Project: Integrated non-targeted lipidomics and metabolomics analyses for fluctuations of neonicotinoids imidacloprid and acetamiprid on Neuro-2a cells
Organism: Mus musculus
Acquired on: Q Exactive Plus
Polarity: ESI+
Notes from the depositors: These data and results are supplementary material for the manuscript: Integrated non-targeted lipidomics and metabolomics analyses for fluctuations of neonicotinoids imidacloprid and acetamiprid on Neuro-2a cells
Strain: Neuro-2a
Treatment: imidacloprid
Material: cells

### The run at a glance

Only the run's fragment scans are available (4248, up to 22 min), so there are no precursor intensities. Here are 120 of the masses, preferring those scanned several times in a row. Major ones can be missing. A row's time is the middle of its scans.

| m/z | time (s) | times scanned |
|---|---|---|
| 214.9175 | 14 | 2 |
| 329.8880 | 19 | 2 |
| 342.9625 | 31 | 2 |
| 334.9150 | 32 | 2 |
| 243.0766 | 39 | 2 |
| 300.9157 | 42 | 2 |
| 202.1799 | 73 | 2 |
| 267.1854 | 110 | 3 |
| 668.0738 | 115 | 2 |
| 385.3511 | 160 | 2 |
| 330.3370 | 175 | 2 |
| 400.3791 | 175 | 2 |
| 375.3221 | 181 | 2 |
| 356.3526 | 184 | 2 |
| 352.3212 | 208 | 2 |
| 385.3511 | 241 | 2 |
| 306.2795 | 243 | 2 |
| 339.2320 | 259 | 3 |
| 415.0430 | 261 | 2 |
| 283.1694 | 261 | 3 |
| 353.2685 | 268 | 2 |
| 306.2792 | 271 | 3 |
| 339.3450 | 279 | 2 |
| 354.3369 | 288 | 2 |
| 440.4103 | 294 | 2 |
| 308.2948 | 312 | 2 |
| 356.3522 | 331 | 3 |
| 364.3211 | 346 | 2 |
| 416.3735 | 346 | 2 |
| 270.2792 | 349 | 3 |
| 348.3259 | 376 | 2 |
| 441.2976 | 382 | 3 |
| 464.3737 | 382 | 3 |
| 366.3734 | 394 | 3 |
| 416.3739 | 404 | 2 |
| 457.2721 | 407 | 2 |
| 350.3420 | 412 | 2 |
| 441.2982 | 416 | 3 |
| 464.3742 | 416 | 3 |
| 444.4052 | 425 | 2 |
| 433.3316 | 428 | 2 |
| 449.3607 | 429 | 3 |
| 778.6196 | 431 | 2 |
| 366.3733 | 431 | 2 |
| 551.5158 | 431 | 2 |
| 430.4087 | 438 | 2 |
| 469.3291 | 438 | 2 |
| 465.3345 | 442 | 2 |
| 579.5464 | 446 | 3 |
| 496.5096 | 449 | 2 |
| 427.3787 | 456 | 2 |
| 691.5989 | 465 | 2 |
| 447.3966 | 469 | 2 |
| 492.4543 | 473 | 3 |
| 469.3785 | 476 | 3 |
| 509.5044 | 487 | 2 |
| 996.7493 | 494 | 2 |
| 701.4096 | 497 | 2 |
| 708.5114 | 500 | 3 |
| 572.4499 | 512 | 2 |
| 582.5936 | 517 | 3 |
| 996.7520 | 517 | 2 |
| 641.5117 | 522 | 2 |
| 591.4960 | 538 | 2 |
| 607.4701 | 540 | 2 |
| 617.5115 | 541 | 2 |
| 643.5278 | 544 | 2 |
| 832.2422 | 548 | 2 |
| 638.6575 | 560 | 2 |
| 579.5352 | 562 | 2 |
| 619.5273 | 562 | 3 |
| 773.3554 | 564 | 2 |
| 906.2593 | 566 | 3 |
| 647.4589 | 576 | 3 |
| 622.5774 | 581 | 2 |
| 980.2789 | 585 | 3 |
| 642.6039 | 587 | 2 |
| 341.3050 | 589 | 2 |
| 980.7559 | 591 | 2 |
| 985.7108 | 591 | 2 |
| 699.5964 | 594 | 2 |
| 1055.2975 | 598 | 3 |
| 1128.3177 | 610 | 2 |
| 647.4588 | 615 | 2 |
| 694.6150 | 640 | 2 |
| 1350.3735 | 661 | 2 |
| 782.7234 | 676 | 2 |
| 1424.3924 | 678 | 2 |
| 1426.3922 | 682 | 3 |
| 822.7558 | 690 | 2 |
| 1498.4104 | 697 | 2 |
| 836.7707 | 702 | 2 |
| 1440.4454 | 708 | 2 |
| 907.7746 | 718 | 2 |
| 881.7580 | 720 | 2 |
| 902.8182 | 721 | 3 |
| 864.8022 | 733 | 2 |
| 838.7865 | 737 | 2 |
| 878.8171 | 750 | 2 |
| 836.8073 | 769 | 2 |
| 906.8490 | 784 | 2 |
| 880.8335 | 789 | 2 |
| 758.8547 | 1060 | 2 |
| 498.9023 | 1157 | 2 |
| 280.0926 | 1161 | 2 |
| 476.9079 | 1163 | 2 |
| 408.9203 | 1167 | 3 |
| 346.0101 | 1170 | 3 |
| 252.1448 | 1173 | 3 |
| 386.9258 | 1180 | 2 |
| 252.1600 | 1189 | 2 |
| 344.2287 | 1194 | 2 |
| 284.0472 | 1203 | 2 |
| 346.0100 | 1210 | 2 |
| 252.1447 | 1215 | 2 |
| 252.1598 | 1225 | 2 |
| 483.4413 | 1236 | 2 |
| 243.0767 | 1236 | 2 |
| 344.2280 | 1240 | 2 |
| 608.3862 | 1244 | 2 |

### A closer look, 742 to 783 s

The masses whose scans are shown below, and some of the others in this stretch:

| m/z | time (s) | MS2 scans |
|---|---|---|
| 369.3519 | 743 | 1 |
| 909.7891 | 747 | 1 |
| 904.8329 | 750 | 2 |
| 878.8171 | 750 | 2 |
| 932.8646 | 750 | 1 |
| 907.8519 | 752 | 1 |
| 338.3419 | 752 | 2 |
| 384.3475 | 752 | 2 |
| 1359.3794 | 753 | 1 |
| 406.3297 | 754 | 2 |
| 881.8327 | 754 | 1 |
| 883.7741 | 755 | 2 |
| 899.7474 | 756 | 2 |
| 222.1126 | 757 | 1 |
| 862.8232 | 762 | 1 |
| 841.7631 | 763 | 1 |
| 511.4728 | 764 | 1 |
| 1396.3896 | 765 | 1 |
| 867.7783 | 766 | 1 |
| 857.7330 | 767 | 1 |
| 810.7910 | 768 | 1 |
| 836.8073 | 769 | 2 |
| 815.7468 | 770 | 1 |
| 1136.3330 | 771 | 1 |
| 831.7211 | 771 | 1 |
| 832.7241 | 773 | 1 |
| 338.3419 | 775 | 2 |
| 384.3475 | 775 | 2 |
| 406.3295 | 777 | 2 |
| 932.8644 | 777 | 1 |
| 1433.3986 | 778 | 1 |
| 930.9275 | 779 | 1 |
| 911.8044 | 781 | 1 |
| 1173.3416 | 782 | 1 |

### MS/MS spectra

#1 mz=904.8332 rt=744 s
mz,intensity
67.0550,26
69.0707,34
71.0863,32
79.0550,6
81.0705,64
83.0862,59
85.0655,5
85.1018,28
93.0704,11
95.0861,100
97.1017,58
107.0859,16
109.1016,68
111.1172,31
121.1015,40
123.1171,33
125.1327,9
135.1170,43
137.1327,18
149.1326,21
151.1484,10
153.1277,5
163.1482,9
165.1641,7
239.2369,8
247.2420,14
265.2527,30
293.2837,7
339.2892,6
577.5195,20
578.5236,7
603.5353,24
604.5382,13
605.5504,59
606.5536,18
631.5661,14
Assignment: Level 3: TG 54:2 | C57H106O6 | [M+NH4]+.
Peak assignments: 631.5661: C41H75O4+ | 605.5504: C39H73O4+ | 603.5353: C39H71O4+ | 577.5195: C37H69O4+ | 339.2892: C21H39O3+ | 293.2837: C20H37O+ | 265.2527: C18H33O+ | 247.2420: C18H31+ | 239.2369: C16H31O+ | 165.1641: C12H21+ | 163.1482: C12H19+ | 153.1277: C10H17O+ | 151.1484: C11H19+ | 149.1326: C11H17+ | 137.1327: C10H17+ | 135.1170: C10H15+ | 125.1327: C9H17+ | 121.1015: C9H13+ | 111.1172: C8H15+ | 109.1016: C8H13+ | 107.0859: C8H11+ | 97.1017: C7H13+ | 95.0861: C7H11+ | 93.0704: C7H9+ | 85.1018: C6H13+ | 85.0655: C5H9O+ | 83.0862: C6H11+ | 81.0705: C6H9+ | 79.0550: C6H7+ | 71.0863: C5H11+ | 69.0707: C5H9+ | 67.0550: C5H7+

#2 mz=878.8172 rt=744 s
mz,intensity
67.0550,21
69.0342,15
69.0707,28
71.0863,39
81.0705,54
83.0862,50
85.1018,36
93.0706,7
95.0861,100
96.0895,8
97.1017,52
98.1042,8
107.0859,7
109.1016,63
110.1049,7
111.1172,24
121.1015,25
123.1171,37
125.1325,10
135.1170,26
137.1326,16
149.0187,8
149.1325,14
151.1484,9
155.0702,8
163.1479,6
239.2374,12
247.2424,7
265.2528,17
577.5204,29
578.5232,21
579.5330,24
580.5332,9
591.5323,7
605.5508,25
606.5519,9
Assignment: triacylglycerol; TG 52:1; C55H104O6; [M+NH4]+.
Peak assignments: 605.5508: C39H73O4+ | 580.5332: C36H70NO4+ | 577.5204: C37H69O4+ | 265.2528: C18H33O+ | 247.2424: C18H31+ | 239.2374: C16H31O+ | 163.1479: C12H19+ | 155.0702: C8H11O3+ | 151.1484: C11H19+ | 149.1325: C11H17+ | 137.1326: C10H17+ | 135.1170: C10H15+ | 125.1325: C9H17+ | 121.1015: C9H13+ | 111.1172: C8H15+ | 109.1016: C8H13+ | 107.0859: C8H11+ | 97.1017: C7H13+ | 95.0861: C7H11+ | 93.0706: C7H9+ | 85.1018: C6H13+ | 83.0862: C6H11+ | 81.0705: C6H9+ | 71.0863: C5H11+ | 69.0707: C5H9+ | 69.0342: C4H5O+ | 67.0550: C5H7+

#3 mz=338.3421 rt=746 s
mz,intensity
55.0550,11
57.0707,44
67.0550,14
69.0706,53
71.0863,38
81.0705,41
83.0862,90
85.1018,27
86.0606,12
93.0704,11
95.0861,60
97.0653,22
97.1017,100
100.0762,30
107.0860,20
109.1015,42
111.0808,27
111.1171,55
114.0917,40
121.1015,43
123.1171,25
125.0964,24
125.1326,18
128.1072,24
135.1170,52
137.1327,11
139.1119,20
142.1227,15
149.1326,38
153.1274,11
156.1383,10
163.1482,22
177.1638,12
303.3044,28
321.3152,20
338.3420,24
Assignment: Ion formula C22H44NO+; adduct and structure open. Likely class: Fatty Acyls.
Peak assignments: 338.3420: C22H44NO+ (precursor) | 321.3152: C22H41O+ (loss of NH3) | 303.3044: C22H39+ (loss of H2O + NH3) | 177.1638: C13H21+ | 163.1482: C12H19+ | 156.1383: C9H18NO+ | 153.1274: C10H17O+ | 149.1326: C11H17+ | 142.1227: C8H16NO+ | 139.1119: C9H15O+ | 137.1327: C10H17+ | 135.1170: C10H15+ | 128.1072: C7H14NO+ | 125.1326: C9H17+ | 125.0964: C8H13O+ | 121.1015: C9H13+ | 114.0917: C6H12NO+ | 111.1171: C8H15+ | 111.0808: C7H11O+ | 109.1015: C8H13+ | 107.0860: C8H11+ | 100.0762: C5H10NO+ | 97.1017: C7H13+ | 97.0653: C6H9O+ | 95.0861: C7H11+ | 93.0704: C7H9+ | 86.0606: C4H8NO+ | 85.1018: C6H13+ | 83.0862: C6H11+ | 81.0705: C6H9+ | 71.0863: C5H11+ | 69.0706: C5H9+ | 67.0550: C5H7+ | 57.0707: C4H9+ | 55.0550: C4H7+

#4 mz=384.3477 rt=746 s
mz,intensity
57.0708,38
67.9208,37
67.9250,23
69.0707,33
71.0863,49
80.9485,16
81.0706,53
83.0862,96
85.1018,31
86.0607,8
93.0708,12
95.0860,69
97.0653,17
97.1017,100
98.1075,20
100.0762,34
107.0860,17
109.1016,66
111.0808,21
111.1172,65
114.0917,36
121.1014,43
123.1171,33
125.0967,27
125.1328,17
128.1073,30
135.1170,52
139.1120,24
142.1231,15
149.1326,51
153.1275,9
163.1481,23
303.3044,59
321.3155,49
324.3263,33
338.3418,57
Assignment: Ion formula C23H46NO3+; adduct and structure open.
Peak assignments: 338.3418: C22H44NO+ (loss of CH2O2) | 324.3263: C21H42NO+ (loss of C2H4O2) | 321.3155: C22H41O+ (loss of CH5NO2) | 303.3044: C22H39+ | 163.1481: C12H19+ | 153.1275: C10H17O+ | 149.1326: C11H17+ | 142.1231: C8H16NO+ | 139.1120: C9H15O+ | 135.1170: C10H15+ | 128.1073: C7H14NO+ | 125.1328: C9H17+ | 125.0967: C8H13O+ | 121.1014: C9H13+ | 114.0917: C6H12NO+ | 111.1172: C8H15+ | 111.0808: C7H11O+ | 109.1016: C8H13+ | 107.0860: C8H11+ | 100.0762: C5H10NO+ | 97.1017: C7H13+ | 97.0653: C6H9O+ | 95.0860: C7H11+ | 93.0708: C7H9+ | 86.0607: C4H8NO+ | 85.1018: C6H13+ | 83.0862: C6H11+ | 81.0706: C6H9+ | 71.0863: C5H11+ | 69.0707: C5H9+ | 57.0708: C4H9+

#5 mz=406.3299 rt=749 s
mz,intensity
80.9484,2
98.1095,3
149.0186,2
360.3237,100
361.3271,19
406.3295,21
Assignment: Ion formula C23H45NNaO3+; adduct and structure open. Another ion of the same compound would help confirm this.
Peak assignments: 406.3295: C23H45NNaO3+ (precursor) | 360.3237: C22H43NNaO+ (loss of CH2O2)

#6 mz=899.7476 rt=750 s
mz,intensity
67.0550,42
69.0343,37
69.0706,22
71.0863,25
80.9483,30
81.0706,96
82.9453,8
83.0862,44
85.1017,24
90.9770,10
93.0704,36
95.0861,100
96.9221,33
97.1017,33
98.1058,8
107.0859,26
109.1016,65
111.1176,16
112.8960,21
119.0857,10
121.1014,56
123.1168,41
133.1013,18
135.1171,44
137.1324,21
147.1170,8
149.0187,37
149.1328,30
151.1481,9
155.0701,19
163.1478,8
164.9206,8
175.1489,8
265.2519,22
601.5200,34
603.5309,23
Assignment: Tentative composition C55H104KO6+.
Peak assignments: 601.5200: C39H69O4+ | 175.1489: C13H19+ | 163.1478: C12H19+ | 155.0701: C8H11O3+ | 151.1481: C11H19+ | 149.1328: C11H17+ | 147.1170: C11H15+ | 137.1324: C10H17+ | 135.1171: C10H15+ | 133.1013: C10H13+ | 121.1014: C9H13+ | 119.0857: C9H11+ | 111.1176: C8H15+ | 109.1016: C8H13+ | 107.0859: C8H11+ | 97.1017: C7H13+ | 95.0861: C7H11+ | 93.0704: C7H9+ | 85.1017: C6H13+ | 83.0862: C6H11+ | 81.0706: C6H9+ | 71.0863: C5H11+ | 69.0706: C5H9+ | 69.0343: C4H5O+ | 67.0550: C5H7+

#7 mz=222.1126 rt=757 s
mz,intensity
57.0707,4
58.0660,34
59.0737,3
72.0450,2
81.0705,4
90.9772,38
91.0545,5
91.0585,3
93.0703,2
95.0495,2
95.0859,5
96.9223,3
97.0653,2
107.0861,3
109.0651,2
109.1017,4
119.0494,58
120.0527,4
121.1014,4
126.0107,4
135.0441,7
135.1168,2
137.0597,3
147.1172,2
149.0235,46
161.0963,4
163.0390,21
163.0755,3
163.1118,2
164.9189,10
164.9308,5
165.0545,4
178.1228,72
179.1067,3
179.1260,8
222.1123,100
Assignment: Ion formula C12H16NO3+; adduct and structure open.
Candidates for C12H16NO3 [M]+, with the chance of each: 0.09 C[N+](C)(C)CC(=O)c1ccc(C(=O)O)cc1 (in silico) | 0.07 C[N+](C)(C)C(C(=O)O)C(=O)c1ccccc1 (in silico) | 0.84 none of these
Peak assignments: 222.1123: C12H16NO3+ (precursor) | 179.1067: C11H15O2+ (loss of HNCO) | 178.1228: C11H16NO+ (loss of CO2) | 165.0545: C9H9O3+ (loss of C3H7N) | 163.0755: C10H11O2+ (loss of C2H5NO) | 163.0390: C9H7O3+ (loss of C3H9N) | 161.0963: C11H13O+ (loss of CH3NO2) | 149.0235: C8H5O3+ (loss of C4H11N) | 137.0597: C8H9O2+ (loss of C4H7NO) | 135.0441: C8H7O2+ (loss of C4H9NO) | 121.1014: C9H13+ | 119.0494: C8H7O+ | 109.1017: C8H13+ | 107.0861: C8H11+ | 95.0859: C7H11+ | 91.0545: C7H7+ | 81.0705: C6H9+ | 58.0660: C3H8N+ | 57.0707: C4H9+

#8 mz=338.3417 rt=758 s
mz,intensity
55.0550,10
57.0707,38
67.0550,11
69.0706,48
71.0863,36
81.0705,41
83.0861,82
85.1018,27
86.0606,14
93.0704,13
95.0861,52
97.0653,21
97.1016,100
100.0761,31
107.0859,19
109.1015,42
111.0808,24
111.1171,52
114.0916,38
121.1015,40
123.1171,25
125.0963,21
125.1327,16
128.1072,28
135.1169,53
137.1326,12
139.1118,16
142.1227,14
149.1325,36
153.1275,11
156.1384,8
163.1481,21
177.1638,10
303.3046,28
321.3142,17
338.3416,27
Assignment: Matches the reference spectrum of FA 22:1 amide: C22H43NO, ion [M+H]+. Belongs to fatty acid amide.
Peak assignments: 338.3416: C22H44NO+ (precursor) | 303.3046: C22H39+ (loss of H2O + NH3) | 177.1638: C13H21+ | 163.1481: C12H19+ | 156.1384: C9H18NO+ | 153.1275: C10H17O+ | 149.1325: C11H17+ | 142.1227: C8H16NO+ | 139.1118: C9H15O+ | 137.1326: C10H17+ | 135.1169: C10H15+ | 128.1072: C7H14NO+ | 125.1327: C9H17+ | 125.0963: C8H13O+ | 121.1015: C9H13+ | 114.0916: C6H12NO+ | 111.1171: C8H15+ | 111.0808: C7H11O+ | 109.1015: C8H13+ | 107.0859: C8H11+ | 100.0761: C5H10NO+ | 97.1016: C7H13+ | 97.0653: C6H9O+ | 95.0861: C7H11+ | 93.0704: C7H9+ | 86.0606: C4H8NO+ | 85.1018: C6H13+ | 83.0861: C6H11+ | 81.0705: C6H9+ | 71.0863: C5H11+ | 69.0706: C5H9+ | 67.0550: C5H7+ | 57.0707: C4H9+

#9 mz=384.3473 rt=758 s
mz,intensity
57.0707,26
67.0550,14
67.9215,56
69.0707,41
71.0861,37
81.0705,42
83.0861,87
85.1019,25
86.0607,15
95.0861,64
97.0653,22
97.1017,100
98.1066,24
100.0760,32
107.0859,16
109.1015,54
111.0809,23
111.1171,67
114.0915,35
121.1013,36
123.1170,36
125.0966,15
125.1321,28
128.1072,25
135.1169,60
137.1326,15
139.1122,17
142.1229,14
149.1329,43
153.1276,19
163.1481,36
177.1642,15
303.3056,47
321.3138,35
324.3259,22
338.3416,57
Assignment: Likely formula C23H45NO3 ([M+H]+, ion C23H46NO3+).
Peak assignments: 338.3416: C22H44NO+ (loss of CH2O2) | 324.3259: C21H42NO+ (loss of C2H4O2) | 303.3056: C22H39+ | 177.1642: C13H21+ | 163.1481: C12H19+ | 153.1276: C10H17O+ | 149.1329: C11H17+ | 142.1229: C8H16NO+ | 139.1122: C9H15O+ | 137.1326: C10H17+ | 135.1169: C10H15+ | 128.1072: C7H14NO+ | 125.1321: C9H17+ | 125.0966: C8H13O+ | 121.1013: C9H13+ | 114.0915: C6H12NO+ | 111.1171: C8H15+ | 111.0809: C7H11O+ | 109.1015: C8H13+ | 107.0859: C8H11+ | 100.0760: C5H10NO+ | 97.1017: C7H13+ | 97.0653: C6H9O+ | 95.0861: C7H11+ | 86.0607: C4H8NO+ | 85.1019: C6H13+ | 83.0861: C6H11+ | 81.0705: C6H9+ | 71.0861: C5H11+ | 69.0707: C5H9+ | 67.0550: C5H7+ | 57.0707: C4H9+

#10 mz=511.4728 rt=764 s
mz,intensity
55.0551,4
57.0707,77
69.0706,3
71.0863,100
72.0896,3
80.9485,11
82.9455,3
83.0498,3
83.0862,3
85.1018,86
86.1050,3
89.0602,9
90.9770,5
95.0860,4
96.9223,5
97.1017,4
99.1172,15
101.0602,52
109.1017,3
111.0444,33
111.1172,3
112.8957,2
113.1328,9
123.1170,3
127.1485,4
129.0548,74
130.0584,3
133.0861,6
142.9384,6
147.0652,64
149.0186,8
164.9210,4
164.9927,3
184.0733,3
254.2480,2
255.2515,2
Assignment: Ion formula C32H63O4+; adduct and structure open. Likely class: Fatty Acyls.
Peak assignments: 147.0652: C6H11O4+ | 129.0548: C6H9O3+ | 113.1328: C8H17+ | 111.0444: C6H7O2+ | 101.0602: C5H9O2+ | 99.1172: C7H15+ | 97.1017: C7H13+ | 85.1018: C6H13+ | 71.0863: C5H11+ | 57.0707: C4H9+

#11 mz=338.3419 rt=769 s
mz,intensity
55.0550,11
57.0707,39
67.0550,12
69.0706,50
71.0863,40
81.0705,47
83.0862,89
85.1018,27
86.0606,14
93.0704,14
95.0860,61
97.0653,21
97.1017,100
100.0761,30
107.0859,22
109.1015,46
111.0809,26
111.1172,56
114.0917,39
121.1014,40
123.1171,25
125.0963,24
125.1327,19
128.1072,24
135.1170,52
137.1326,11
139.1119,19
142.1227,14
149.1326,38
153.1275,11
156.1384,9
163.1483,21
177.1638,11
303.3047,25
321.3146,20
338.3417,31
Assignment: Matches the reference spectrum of FA 22:1 amide: C22H43NO, ion [M+H]+. (fatty acid amide).
Peak assignments: 338.3417: C22H44NO+ (precursor) | 303.3047: C22H39+ (loss of H2O + NH3) | 177.1638: C13H21+ | 163.1483: C12H19+ | 156.1384: C9H18NO+ | 153.1275: C10H17O+ | 149.1326: C11H17+ | 142.1227: C8H16NO+ | 139.1119: C9H15O+ | 137.1326: C10H17+ | 135.1170: C10H15+ | 128.1072: C7H14NO+ | 125.1327: C9H17+ | 125.0963: C8H13O+ | 121.1014: C9H13+ | 114.0917: C6H12NO+ | 111.1172: C8H15+ | 111.0809: C7H11O+ | 109.1015: C8H13+ | 107.0859: C8H11+ | 100.0761: C5H10NO+ | 97.1017: C7H13+ | 97.0653: C6H9O+ | 95.0860: C7H11+ | 93.0704: C7H9+ | 86.0606: C4H8NO+ | 85.1018: C6H13+ | 83.0862: C6H11+ | 81.0705: C6H9+ | 71.0863: C5H11+ | 69.0706: C5H9+ | 67.0550: C5H7+ | 57.0707: C4H9+

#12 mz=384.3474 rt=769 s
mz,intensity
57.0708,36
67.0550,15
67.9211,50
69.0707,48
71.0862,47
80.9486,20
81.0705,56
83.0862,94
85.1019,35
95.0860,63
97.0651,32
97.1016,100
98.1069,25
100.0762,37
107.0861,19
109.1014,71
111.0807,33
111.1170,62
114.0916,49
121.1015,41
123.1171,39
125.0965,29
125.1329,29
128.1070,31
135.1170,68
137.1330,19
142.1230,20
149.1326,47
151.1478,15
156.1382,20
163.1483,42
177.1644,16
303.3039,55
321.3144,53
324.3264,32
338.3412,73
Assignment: Likely formula C23H45NO3 ([M+H]+, ion C23H46NO3+).
Candidates for C23H45NO3 [M+H]+, with the chance of each: 0.14 23-amino-23-oxotricosanoic acid, NC(=O)CCCCCCCCCCCCCCCCCCCCCC(=O)O | 0.86 none of these
Peak assignments: 324.3264: C21H42NO+ (loss of C2H4O2) | 177.1644: C13H21+ | 163.1483: C12H19+ | 156.1382: C9H18NO+ | 151.1478: C11H19+ | 149.1326: C11H17+ | 142.1230: C8H16NO+ | 137.1330: C10H17+ | 135.1170: C10H15+ | 128.1070: C7H14NO+ | 125.1329: C9H17+ | 125.0965: C8H13O+ | 121.1015: C9H13+ | 114.0916: C6H12NO+ | 111.1170: C8H15+ | 111.0807: C7H11O+ | 109.1014: C8H13+ | 107.0861: C8H11+ | 100.0762: C5H10NO+ | 97.1016: C7H13+ | 97.0651: C6H9O+ | 95.0860: C7H11+ | 85.1019: C6H13+ | 83.0862: C6H11+ | 81.0705: C6H9+ | 71.0862: C5H11+ | 69.0707: C5H9+ | 67.0550: C5H7+ | 57.0708: C4H9+

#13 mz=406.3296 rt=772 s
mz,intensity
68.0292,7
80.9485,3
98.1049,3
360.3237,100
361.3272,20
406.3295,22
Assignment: Ion formula C23H45NNaO3+; adduct and structure open. Another ion of the same compound would help confirm this.
Peak assignments: 406.3295: C23H45NNaO3+ (precursor) | 360.3237: C22H43NNaO+ (loss of CH2O2)

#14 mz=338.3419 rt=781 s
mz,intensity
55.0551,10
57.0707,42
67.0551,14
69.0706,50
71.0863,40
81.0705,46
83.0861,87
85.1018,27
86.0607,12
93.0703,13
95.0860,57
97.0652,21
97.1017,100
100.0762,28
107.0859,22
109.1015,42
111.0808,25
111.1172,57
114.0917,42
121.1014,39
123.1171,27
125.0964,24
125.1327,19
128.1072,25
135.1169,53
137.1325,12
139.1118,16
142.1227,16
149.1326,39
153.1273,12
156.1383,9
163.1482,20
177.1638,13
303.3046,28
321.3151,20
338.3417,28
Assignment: Ion formula C22H44NO+; adduct and structure open. Likely class: Fatty Acyls.
Peak assignments: 338.3417: C22H44NO+ (precursor) | 321.3151: C22H41O+ (loss of NH3) | 303.3046: C22H39+ (loss of H2O + NH3) | 177.1638: C13H21+ | 163.1482: C12H19+ | 156.1383: C9H18NO+ | 153.1273: C10H17O+ | 149.1326: C11H17+ | 142.1227: C8H16NO+ | 139.1118: C9H15O+ | 137.1325: C10H17+ | 135.1169: C10H15+ | 128.1072: C7H14NO+ | 125.1327: C9H17+ | 125.0964: C8H13O+ | 121.1014: C9H13+ | 114.0917: C6H12NO+ | 111.1172: C8H15+ | 111.0808: C7H11O+ | 109.1015: C8H13+ | 107.0859: C8H11+ | 100.0762: C5H10NO+ | 97.1017: C7H13+ | 97.0652: C6H9O+ | 95.0860: C7H11+ | 93.0703: C7H9+ | 86.0607: C4H8NO+ | 85.1018: C6H13+ | 83.0861: C6H11+ | 81.0705: C6H9+ | 71.0863: C5H11+ | 69.0706: C5H9+ | 67.0551: C5H7+ | 57.0707: C4H9+ | 55.0551: C4H7+

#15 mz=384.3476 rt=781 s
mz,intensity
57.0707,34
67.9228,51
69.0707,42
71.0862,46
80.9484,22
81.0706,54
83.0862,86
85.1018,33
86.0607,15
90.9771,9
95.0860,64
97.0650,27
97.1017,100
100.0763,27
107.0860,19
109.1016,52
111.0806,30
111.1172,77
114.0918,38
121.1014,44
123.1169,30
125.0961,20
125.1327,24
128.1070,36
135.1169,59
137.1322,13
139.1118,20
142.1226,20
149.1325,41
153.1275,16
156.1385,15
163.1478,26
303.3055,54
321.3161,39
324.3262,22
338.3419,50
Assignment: Ion formula C23H46NO3+; adduct and structure open.
Peak assignments: 338.3419: C22H44NO+ (loss of CH2O2) | 324.3262: C21H42NO+ (loss of C2H4O2) | 321.3161: C22H41O+ (loss of CH5NO2) | 303.3055: C22H39+ | 163.1478: C12H19+ | 156.1385: C9H18NO+ | 153.1275: C10H17O+ | 149.1325: C11H17+ | 142.1226: C8H16NO+ | 139.1118: C9H15O+ | 137.1322: C10H17+ | 135.1169: C10H15+ | 128.1070: C7H14NO+ | 125.1327: C9H17+ | 125.0961: C8H13O+ | 121.1014: C9H13+ | 114.0918: C6H12NO+ | 111.1172: C8H15+ | 111.0806: C7H11O+ | 109.1016: C8H13+ | 107.0860: C8H11+ | 100.0763: C5H10NO+ | 97.1017: C7H13+ | 97.0650: C6H9O+ | 95.0860: C7H11+ | 86.0607: C4H8NO+ | 85.1018: C6H13+ | 83.0862: C6H11+ | 81.0706: C6H9+ | 71.0862: C5H11+ | 69.0707: C5H9+ | 57.0707: C4H9+

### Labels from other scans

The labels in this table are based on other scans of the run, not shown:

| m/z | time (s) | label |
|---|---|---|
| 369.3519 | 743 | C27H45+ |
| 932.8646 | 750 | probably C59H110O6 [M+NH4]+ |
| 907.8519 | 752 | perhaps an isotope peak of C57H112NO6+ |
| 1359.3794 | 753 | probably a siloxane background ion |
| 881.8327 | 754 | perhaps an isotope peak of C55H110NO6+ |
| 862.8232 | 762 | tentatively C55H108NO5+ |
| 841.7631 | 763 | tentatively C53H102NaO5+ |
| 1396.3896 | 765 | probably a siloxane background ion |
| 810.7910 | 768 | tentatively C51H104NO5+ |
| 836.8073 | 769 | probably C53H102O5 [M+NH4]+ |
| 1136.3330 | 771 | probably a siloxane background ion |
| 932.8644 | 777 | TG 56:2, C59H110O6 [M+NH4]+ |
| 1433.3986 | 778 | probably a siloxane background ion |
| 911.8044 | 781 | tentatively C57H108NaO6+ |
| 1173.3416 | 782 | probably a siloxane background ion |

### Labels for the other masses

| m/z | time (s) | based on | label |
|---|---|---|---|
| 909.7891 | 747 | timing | probably [M+Na]+ of the molecule that gives 904.8329 (TG 54:2) |
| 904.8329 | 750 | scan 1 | TG 54:2, C57H106O6 [M+NH4]+ |
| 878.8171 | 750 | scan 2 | TG 52:1, C55H104O6 [M+NH4]+ |
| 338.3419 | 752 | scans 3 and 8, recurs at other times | putatively FA 22:1 amide, C22H43NO [M+H]+, usually a lab contaminant (perhaps background, or a peak's tail) |
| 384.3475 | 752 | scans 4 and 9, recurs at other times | probably C23H45NO3 [M+H]+ (perhaps background, or a peak's tail) |
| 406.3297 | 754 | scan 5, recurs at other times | probably C23H45NNaO3+ (perhaps background, or a peak's tail) |
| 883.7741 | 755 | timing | probably [M+Na]+ of the molecule that gives 878.8171 (TG 52:1) |
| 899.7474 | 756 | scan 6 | tentatively C55H104KO6+ |
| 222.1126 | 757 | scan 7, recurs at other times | C12H16NO3+ (perhaps background, or a peak's tail) |
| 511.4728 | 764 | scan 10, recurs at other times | C32H63O4+ (perhaps background, or a peak's tail) |
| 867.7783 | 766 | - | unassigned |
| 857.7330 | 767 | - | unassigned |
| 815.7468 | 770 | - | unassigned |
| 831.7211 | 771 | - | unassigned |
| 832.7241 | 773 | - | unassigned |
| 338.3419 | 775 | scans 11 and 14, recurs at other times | putatively FA 22:1 amide, C22H43NO [M+H]+, usually a lab contaminant (perhaps background, or a peak's tail) |
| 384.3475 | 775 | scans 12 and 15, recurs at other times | probably C23H45NO3 [M+H]+ (perhaps background, or a peak's tail) |
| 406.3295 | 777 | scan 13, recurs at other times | probably C23H45NNaO3+ (perhaps background, or a peak's tail) |
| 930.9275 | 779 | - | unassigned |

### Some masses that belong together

- At 750 s, 2 masses probably come from one molecule, TG 54:2 (C57H106O6): 904.8329 [M+NH4]+ and 909.7891 [M+Na]+.
- At 750 s, 2 masses probably come from one molecule, TG 52:1 (C55H104O6): 878.8171 [M+NH4]+ and 883.7741 [M+Na]+.